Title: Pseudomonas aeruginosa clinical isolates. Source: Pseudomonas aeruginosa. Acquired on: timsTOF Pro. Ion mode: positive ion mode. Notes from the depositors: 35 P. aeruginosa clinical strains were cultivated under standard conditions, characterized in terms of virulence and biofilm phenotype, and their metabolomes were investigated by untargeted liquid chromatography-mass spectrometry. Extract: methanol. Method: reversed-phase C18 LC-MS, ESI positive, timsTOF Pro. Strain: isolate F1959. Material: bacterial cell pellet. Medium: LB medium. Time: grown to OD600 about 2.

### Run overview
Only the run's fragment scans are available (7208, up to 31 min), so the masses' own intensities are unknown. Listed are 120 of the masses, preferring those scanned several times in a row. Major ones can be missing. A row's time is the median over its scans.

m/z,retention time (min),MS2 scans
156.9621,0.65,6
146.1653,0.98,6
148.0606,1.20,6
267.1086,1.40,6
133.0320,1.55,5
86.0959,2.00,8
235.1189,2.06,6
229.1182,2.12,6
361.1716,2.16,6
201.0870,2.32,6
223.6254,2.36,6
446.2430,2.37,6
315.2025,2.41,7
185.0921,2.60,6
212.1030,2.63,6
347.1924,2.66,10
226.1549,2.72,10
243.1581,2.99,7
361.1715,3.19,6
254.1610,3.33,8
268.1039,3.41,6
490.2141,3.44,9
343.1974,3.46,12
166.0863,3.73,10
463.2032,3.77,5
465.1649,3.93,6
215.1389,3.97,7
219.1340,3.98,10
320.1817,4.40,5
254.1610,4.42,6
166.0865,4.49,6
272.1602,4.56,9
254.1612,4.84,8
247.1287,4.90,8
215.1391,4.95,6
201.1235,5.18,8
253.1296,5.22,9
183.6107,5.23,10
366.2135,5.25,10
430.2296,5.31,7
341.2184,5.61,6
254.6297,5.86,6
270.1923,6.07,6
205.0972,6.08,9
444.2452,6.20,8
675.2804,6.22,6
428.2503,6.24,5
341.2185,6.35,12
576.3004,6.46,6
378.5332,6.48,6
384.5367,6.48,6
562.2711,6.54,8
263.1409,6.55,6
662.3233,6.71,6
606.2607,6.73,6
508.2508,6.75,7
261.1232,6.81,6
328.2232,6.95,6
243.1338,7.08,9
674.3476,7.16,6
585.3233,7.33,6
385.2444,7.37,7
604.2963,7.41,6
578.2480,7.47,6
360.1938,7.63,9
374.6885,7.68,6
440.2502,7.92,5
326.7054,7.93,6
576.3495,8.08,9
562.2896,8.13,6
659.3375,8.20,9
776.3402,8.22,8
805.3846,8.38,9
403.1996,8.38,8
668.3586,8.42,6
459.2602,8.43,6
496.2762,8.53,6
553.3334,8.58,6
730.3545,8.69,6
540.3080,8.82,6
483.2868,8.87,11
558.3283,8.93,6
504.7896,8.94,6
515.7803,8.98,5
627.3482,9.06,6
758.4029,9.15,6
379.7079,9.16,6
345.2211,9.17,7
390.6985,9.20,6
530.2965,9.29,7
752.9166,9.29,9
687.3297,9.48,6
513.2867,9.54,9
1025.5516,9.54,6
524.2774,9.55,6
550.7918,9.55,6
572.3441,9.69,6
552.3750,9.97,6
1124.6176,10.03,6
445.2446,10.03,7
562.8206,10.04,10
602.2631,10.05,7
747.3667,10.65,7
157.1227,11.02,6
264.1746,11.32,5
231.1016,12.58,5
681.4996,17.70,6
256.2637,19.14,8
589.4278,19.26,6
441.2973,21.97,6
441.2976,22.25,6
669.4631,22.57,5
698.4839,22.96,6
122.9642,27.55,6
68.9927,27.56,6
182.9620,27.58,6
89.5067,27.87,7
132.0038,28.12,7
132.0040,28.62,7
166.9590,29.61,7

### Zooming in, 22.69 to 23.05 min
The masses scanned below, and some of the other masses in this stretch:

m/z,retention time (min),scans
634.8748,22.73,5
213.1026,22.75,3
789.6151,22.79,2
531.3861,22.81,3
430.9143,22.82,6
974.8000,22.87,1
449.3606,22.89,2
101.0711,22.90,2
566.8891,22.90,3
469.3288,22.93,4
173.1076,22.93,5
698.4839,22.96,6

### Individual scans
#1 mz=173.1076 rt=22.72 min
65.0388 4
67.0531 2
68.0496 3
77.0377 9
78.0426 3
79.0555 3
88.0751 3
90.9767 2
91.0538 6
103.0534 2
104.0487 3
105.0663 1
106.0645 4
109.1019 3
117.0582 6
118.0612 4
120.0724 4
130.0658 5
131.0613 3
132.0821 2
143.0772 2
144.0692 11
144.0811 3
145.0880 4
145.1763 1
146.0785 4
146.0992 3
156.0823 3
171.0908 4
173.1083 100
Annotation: The ion is C11H13N2+.
Annotated peaks: 65.0388 C5H5+ | 68.0496 C4H6N+ | 77.0377 C6H5+ (loss of C5H8N2) | 91.0538 C7H7+ (loss of C4H6N2) | 103.0534 C8H7+ (loss of C3H6N2) | 104.0487 C7H6N+ (loss of C4H7N) | 106.0645 C7H8N+ (loss of C4H5N) | 117.0582 C8H7N+• | 130.0658 C9H8N+ (loss of C2H5N) | 131.0613 C8H7N2+ (loss of C3H6) | 144.0692 C9H8N2+• | 144.0811 C10H10N+ (loss of CH3N) | 145.0880 C10H11N+• | 173.1083 C11H13N2+ precursor

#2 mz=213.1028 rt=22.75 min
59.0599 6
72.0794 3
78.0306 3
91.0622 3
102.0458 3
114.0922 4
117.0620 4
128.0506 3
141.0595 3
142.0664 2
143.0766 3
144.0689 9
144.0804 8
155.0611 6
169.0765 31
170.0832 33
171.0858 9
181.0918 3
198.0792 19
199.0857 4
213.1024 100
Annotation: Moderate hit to Harmine, COc1ccc2c(c1)[nH]c1c(C)nccc12; C13H12N2O as [M+H]+. The formula is firmer than the structure.
Annotated peaks: 144.0804 C10H10N+ (loss of C3H3NO) | 155.0611 C10H7N2+ (loss of C3H6O) | 169.0765 C11H9N2+ (loss of C2H4O) | 170.0832 C11H10N2+• | 198.0792 C12H10N2O+• | 213.1024 C13H13N2O+ precursor

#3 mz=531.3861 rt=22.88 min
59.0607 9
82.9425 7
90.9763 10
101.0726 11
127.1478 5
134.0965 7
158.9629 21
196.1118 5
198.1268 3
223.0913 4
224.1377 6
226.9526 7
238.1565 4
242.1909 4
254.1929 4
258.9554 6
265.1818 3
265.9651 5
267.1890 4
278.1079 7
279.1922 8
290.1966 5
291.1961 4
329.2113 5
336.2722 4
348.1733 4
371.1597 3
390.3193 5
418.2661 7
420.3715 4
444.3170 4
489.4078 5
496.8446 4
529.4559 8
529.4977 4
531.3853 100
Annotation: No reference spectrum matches. Formula: undetermined. Fragments with one fitting formula: 134.0965 C9H12N+, 127.1478 C9H19+, 59.0607 C2H7N2+.

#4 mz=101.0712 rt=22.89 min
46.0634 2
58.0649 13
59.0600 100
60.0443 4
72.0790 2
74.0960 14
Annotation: C4H9N2O+; most likely C4H8N2O as [M+H]+. No structure assigned. Class: Carboxylic acids and derivatives.
Annotated peaks: 58.0649 C3H8N+ (loss of HNCO) | 59.0600 C2H7N2+ (loss of C2H2O) | 60.0443 C2H6NO+ (loss of C2H3N)
Possible structures for C4H8N2O [M+H]+ (probability): N-(1-aminoethylidene)acetamide, CC(=O)N=C(C)N, p=0.20 | N-(methyliminomethyl)acetamide, CN=CNC(C)=O, p=0.05 | none of these, p=0.75

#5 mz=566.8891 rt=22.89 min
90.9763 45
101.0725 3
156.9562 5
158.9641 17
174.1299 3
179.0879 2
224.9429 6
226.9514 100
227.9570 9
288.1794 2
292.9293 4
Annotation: Likely salt cluster ion.

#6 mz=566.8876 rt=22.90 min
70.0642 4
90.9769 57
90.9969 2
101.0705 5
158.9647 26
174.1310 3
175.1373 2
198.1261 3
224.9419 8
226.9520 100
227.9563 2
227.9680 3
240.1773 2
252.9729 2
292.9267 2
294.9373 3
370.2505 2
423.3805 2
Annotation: Likely salt cluster ion.

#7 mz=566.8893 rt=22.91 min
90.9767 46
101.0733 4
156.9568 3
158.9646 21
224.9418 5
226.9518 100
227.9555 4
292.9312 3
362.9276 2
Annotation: Likely salt cluster ion.

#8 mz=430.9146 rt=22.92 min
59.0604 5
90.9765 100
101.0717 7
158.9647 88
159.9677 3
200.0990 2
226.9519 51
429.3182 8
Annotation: Likely salt cluster ion.

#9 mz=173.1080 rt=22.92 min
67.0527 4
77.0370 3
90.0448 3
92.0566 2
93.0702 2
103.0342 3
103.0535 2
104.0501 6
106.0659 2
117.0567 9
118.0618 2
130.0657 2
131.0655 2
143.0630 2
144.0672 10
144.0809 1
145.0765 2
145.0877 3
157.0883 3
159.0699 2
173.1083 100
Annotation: Ion formula probably C11H13N2+.

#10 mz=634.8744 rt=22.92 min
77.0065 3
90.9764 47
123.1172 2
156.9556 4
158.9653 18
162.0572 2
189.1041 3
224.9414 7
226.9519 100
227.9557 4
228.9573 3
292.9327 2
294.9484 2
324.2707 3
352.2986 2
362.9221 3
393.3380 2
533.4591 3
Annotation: Likely salt cluster ion.

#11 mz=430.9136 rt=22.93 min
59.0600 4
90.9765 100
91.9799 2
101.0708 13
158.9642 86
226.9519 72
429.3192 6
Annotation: Likely salt cluster ion.

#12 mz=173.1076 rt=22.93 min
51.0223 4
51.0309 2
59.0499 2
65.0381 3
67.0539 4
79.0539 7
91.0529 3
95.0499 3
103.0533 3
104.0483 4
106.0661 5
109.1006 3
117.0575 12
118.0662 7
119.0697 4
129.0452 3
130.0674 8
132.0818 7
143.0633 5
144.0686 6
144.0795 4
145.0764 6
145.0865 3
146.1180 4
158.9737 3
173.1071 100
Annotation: The ion is C11H13N2+.
Annotated peaks: 51.0223 C4H3+ | 65.0381 C5H5+ | 67.0539 C5H7+ | 79.0539 C6H7+ (loss of C5H6N2) | 106.0661 C7H8N+ (loss of C4H5N) | 117.0575 C8H7N+• | 118.0662 C8H8N+ (loss of C3H5N) | 129.0452 C8H5N2+ (loss of C3H8) | 132.0818 C9H10N+ (loss of C2H3N) | 144.0686 C9H8N2+• | 145.0764 C9H9N2+ (loss of C2H4) | 173.1071 C11H13N2+ precursor

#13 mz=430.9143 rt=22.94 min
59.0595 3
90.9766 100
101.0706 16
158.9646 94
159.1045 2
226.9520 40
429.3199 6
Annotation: Likely salt cluster ion.

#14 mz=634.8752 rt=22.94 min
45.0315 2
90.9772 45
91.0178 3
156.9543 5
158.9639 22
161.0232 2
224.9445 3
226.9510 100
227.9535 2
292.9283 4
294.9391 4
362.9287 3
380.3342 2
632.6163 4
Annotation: Likely salt cluster ion.

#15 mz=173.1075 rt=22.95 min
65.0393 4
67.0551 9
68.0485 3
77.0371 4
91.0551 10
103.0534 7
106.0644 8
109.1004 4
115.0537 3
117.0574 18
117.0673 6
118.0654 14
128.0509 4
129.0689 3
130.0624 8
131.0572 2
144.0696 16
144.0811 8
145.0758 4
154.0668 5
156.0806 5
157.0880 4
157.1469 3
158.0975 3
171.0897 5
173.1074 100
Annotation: The ion is C11H13N2+.
Annotated peaks: 65.0393 C5H5+ | 67.0551 C5H7+ | 91.0551 C7H7+ (loss of C4H6N2) | 103.0534 C8H7+ (loss of C3H6N2) | 106.0644 C7H8N+ (loss of C4H5N) | 115.0537 C9H7+ (loss of C2H6N2) | 117.0574 C8H7N+• | 118.0654 C8H8N+ (loss of C3H5N) | 144.0811 C10H10N+ (loss of CH3N) | 156.0806 C11H10N+ (loss of NH3) | 157.0880 C11H11N+• | 173.1074 C11H13N2+ precursor

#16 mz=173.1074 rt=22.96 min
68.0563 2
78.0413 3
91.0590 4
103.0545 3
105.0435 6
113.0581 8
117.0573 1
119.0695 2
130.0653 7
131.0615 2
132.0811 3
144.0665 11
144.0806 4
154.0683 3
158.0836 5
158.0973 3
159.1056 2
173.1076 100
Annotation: The ion is C11H13N2+.

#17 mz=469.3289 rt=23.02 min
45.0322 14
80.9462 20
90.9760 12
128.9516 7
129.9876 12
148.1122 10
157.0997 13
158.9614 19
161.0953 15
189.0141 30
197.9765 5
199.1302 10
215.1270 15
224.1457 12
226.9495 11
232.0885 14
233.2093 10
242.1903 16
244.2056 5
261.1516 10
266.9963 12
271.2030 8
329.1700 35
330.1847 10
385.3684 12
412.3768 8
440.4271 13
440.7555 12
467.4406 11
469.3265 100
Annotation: Ion formula probably C28H46NaO4+.

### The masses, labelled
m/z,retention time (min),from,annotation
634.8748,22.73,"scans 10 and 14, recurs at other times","probably a salt cluster ion (perhaps background, or a peak's tail)"
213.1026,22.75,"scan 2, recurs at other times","tentatively Harmine or an isomer, C13H12N2O [M+H]+ (perhaps background, or a peak's tail)"
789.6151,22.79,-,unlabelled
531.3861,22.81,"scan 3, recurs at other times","unlabelled (perhaps background, or a peak's tail)"
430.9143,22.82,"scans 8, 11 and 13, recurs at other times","probably a salt cluster ion (perhaps background, or a peak's tail)"
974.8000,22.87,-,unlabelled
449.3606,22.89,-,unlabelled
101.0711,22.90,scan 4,probably C4H8N2O [M+H]+
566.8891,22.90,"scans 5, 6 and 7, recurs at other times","probably a salt cluster ion (perhaps background, or a peak's tail)"
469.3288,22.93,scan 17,tentatively C28H46NaO4+
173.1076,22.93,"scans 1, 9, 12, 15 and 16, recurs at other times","C11H13N2+ (perhaps background, or a peak's tail)"
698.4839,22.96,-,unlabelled